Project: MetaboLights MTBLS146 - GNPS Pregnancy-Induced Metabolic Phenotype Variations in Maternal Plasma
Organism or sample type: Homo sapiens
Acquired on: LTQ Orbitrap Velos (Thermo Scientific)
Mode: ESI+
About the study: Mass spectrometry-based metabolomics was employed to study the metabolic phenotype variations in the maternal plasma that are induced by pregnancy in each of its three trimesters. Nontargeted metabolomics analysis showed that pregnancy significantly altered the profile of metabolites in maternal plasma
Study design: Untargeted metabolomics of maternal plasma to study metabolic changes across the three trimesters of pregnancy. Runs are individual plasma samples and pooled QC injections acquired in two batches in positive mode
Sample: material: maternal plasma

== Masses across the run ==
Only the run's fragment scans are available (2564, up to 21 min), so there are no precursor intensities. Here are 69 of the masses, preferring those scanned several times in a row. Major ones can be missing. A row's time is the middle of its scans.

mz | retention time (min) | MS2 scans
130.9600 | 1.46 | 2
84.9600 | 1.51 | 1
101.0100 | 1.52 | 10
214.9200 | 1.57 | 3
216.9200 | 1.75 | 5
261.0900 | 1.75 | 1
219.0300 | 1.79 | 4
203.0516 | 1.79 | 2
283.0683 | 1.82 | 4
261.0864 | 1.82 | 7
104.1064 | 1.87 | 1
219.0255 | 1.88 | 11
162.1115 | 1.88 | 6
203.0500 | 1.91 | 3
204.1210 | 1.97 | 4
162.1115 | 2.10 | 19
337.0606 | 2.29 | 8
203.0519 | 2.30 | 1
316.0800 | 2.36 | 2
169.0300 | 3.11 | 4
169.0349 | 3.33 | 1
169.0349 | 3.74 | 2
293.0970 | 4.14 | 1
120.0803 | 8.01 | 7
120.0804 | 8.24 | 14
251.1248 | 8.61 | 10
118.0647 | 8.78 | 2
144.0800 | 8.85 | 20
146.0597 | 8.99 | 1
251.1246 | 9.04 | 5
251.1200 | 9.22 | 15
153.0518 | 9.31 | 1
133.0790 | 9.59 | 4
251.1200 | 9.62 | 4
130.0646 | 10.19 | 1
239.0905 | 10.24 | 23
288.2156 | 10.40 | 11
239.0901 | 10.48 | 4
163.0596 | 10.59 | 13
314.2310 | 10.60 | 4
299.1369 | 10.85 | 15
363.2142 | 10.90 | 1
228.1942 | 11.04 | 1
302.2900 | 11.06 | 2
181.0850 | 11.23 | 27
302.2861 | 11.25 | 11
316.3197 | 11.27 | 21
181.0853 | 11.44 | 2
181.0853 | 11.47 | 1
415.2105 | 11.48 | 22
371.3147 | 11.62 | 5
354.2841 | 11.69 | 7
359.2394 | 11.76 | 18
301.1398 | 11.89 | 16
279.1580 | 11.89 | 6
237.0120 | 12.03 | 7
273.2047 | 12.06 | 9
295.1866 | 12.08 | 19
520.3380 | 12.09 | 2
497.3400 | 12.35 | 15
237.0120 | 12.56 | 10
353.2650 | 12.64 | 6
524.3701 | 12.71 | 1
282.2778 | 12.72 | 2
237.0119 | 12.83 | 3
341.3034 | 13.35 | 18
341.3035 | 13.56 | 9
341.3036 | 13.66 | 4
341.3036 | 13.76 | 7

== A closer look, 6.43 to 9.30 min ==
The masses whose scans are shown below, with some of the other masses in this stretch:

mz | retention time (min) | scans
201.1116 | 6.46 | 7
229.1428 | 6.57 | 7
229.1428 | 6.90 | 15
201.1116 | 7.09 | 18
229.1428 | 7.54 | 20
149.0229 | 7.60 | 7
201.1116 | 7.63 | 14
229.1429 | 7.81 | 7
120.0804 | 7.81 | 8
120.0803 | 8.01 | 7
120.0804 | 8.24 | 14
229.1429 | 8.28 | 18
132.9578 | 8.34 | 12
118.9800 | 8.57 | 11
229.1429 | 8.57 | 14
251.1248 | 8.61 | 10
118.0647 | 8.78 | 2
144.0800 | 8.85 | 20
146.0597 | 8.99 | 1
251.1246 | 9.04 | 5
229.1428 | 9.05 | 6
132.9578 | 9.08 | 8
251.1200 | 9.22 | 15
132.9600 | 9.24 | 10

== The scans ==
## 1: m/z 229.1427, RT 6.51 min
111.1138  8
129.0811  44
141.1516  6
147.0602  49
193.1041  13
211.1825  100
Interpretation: Ion formula probably C12H21O4+. This scan alone may not settle the call. Much of the strong signal is not assigned to this ion.

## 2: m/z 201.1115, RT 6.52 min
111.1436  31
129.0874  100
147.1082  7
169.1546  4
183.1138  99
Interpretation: Ion formula probably C10H17O4+. This scan alone may not settle the call. Much of the strong signal is not assigned to this ion.

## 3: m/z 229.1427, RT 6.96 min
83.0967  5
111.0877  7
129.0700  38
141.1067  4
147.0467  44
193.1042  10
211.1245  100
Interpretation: Ion formula probably C12H21O4+. This scan alone may not settle the call. Much of the strong signal is not assigned to this ion.

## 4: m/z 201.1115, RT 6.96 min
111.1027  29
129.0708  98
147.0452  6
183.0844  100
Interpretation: Ion formula probably C10H17O4+. This scan alone may not settle the call.

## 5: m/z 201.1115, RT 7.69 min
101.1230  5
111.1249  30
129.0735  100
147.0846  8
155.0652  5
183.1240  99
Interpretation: Ion formula probably C10H17O4+. This scan alone may not settle the call. Much of the strong signal is not assigned to this ion.

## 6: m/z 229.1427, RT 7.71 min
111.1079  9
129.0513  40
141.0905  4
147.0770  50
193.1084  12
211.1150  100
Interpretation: Ion formula probably C12H21O4+. This scan alone may not settle the call. Much of the strong signal is not assigned to this ion.

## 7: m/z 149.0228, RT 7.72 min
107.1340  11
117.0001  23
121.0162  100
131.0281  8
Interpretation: Ion formula probably C8H5O3+. This scan alone may not settle the call. Much of the strong signal is not assigned to this ion.

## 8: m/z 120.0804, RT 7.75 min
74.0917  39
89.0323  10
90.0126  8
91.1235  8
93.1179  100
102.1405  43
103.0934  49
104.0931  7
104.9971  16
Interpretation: Ion formula probably C8H10N+. This scan alone may not settle the call. Much of the strong signal is not assigned to this ion.

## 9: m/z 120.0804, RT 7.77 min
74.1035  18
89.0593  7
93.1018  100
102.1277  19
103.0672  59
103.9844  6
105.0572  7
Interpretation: Ion formula probably C8H10N+. This scan alone may not settle the call. Much of the strong signal is not assigned to this ion.

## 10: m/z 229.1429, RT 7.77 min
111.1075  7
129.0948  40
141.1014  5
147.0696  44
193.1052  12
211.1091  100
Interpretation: Composition C12H21O4+; not identified further. This scan alone may not settle the call. Much of the strong signal is not assigned to this ion.

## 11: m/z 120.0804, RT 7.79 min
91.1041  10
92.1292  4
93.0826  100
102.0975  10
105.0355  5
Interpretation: Ion formula probably C8H10N+. This scan alone may not settle the call. Much of the strong signal is not assigned to this ion.

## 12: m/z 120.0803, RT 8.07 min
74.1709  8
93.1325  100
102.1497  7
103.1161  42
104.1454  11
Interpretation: Ion formula probably C8H10N+. Much of the strong signal is not assigned to this ion.

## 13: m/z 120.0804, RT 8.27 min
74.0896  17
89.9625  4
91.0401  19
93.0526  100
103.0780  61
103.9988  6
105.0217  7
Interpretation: Ion formula probably C8H10N+. This scan alone may not settle the call. Much of the strong signal is not assigned to this ion.

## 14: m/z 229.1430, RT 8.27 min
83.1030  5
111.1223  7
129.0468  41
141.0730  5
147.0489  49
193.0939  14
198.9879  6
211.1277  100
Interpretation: Composition C12H21O4+; not identified further. This scan alone may not settle the call. Much of the strong signal is not assigned to this ion.

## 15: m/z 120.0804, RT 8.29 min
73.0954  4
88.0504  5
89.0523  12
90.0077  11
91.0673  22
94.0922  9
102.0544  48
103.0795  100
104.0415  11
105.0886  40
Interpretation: Ion formula probably C8H10N+. This scan alone may not settle the call. Much of the strong signal is not assigned to this ion.

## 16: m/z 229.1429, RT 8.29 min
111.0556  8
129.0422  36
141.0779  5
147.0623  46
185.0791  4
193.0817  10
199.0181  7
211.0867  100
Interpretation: Composition C12H21O4+; not identified further. This scan alone may not settle the call. Much of the strong signal is not assigned to this ion.

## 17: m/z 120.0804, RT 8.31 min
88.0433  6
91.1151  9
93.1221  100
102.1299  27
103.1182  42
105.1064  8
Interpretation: Ion formula probably C8H10N+. This scan alone may not settle the call. Much of the strong signal is not assigned to this ion.

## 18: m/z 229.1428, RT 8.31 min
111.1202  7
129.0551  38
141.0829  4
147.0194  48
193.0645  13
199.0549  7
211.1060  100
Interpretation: Ion formula probably C12H21O4+. This scan alone may not settle the call. Much of the strong signal is not assigned to this ion.

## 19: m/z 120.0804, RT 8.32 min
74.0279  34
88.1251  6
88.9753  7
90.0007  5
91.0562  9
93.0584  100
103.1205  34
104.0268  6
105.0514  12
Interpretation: Ion formula probably C8H10N+. Confidence 0.64.

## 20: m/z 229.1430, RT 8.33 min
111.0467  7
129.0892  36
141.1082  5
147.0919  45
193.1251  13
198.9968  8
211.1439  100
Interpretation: Ion formula probably C12H21O4+. This scan alone may not settle the call. Much of the strong signal is not assigned to this ion.

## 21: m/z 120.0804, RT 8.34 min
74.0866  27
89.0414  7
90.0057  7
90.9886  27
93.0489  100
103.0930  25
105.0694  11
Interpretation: Ion formula probably C8H10N+. This scan alone may not settle the call. Much of the strong signal is not assigned to this ion.

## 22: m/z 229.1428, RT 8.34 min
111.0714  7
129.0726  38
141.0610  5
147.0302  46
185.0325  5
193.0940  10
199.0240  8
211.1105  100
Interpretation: Composition C12H21O4+; not identified further. This scan alone may not settle the call. Much of the strong signal is not assigned to this ion.

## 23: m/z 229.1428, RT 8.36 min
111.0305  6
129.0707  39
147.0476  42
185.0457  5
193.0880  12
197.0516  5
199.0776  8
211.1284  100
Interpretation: Ion formula probably C12H21O4+. This scan alone may not settle the call.

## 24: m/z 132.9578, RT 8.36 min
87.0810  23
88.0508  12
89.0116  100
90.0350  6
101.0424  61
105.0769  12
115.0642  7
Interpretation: Reads as inorganic or metal-containing ion. This scan alone may not settle the call. Confidence 0.68.

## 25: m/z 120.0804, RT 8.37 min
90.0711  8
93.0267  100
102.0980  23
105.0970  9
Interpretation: Ion formula probably C8H10N+. This scan alone may not settle the call. Much of the strong signal is not assigned to this ion.

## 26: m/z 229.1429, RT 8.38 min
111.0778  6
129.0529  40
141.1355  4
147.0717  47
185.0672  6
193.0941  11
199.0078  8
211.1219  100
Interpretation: Ion formula probably C12H21O4+. This scan alone may not settle the call. Much of the strong signal is not assigned to this ion.

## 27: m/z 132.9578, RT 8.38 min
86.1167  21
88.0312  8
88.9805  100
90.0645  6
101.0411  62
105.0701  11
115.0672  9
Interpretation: Reads as inorganic or metal-containing ion. This scan alone may not settle the call. Confidence 0.68.

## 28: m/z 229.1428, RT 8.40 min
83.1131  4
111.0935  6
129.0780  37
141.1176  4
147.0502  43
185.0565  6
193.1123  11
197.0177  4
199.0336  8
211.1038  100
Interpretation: Composition C12H21O4+; not identified further. This scan alone may not settle the call. Much of the strong signal is not assigned to this ion.

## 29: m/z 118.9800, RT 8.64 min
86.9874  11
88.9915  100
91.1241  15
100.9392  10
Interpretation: Reads as inorganic or metal-containing ion. This scan alone may not settle the call. Confidence 0.78.

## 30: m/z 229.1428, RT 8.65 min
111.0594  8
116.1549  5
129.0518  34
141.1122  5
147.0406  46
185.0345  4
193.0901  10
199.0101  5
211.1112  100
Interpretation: Ion formula probably C12H21O4+. This scan alone may not settle the call. Much of the strong signal is not assigned to this ion.

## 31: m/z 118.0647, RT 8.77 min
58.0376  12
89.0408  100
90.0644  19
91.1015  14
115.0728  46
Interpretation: Ion formula probably C8H8N+. This scan alone may not settle the call. Much of the strong signal is not assigned to this ion.

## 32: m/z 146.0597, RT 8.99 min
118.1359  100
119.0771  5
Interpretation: Ion formula probably C9H8NO+. This scan alone may not settle the call. Much of the strong signal is not assigned to this ion.

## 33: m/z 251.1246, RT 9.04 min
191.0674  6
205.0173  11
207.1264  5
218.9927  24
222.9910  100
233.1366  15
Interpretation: Ion formula probably C12H20NaO4+. Another ion of the same compound would help confirm this. Much of the strong signal is not assigned to this ion.

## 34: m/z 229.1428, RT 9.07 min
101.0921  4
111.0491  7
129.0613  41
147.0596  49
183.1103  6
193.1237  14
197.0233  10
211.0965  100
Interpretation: Composition C12H21O4+; not identified further. This scan alone may not settle the call. Much of the strong signal is not assigned to this ion.

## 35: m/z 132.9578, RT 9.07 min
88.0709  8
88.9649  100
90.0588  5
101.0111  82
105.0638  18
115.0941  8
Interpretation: Reads as inorganic or metal-containing ion. This scan alone may not settle the call. Confidence 0.71.

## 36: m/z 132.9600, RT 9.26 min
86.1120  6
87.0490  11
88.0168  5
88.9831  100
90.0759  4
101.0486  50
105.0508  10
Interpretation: Reads as inorganic or metal-containing ion. This scan alone may not settle the call. Confidence 0.78.

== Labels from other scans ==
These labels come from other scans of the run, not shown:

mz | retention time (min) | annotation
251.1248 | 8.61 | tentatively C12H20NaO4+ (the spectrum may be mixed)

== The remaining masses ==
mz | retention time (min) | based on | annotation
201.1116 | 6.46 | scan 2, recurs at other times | tentatively C10H17O4+ (the spectrum may be mixed) (perhaps background, or a peak's tail)
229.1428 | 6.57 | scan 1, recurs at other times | tentatively C12H21O4+ (the spectrum may be mixed) (perhaps background, or a peak's tail)
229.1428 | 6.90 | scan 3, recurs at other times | tentatively C12H21O4+ (the spectrum may be mixed) (perhaps background, or a peak's tail)
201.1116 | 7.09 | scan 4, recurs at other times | tentatively C10H17O4+ (perhaps background, or a peak's tail)
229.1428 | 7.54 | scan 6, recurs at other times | tentatively C12H21O4+ (the spectrum may be mixed) (perhaps background, or a peak's tail)
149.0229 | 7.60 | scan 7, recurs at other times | tentatively C8H5O3+ (the spectrum may be mixed) (perhaps background, or a peak's tail)
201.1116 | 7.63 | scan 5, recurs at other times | tentatively C10H17O4+ (the spectrum may be mixed) (perhaps background, or a peak's tail)
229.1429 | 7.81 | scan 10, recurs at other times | probably C12H21O4+ (the spectrum may be mixed) (perhaps background, or a peak's tail)
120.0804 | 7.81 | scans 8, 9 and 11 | tentatively C8H10N+ (the spectrum may be mixed)
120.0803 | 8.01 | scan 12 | tentatively C8H10N+ (the spectrum may be mixed)
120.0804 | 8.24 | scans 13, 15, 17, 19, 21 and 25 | tentatively C8H10N+ (the spectrum may be mixed)
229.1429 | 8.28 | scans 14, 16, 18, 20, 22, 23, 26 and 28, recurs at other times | probably C12H21O4+ (the spectrum may be mixed) (perhaps background, or a peak's tail)
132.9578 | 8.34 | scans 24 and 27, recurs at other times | probably an inorganic or metal-containing ion (perhaps background, or a peak's tail)
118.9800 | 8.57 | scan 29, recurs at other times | probably an inorganic or metal-containing ion (perhaps background, or a peak's tail)
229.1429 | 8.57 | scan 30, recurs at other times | tentatively C12H21O4+ (the spectrum may be mixed) (perhaps background, or a peak's tail)
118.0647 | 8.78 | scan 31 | tentatively C8H8N+ (the spectrum may be mixed)
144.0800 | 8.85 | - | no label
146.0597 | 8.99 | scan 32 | tentatively C9H8NO+ (the spectrum may be mixed)
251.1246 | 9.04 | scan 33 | tentatively C12H20NaO4+ (the spectrum may be mixed)
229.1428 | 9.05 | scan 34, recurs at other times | probably C12H21O4+ (the spectrum may be mixed) (perhaps background, or a peak's tail)
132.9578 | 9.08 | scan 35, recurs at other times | probably an inorganic or metal-containing ion (perhaps background, or a peak's tail)
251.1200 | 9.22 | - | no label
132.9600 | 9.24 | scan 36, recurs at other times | probably an inorganic or metal-containing ion (perhaps background, or a peak's tail)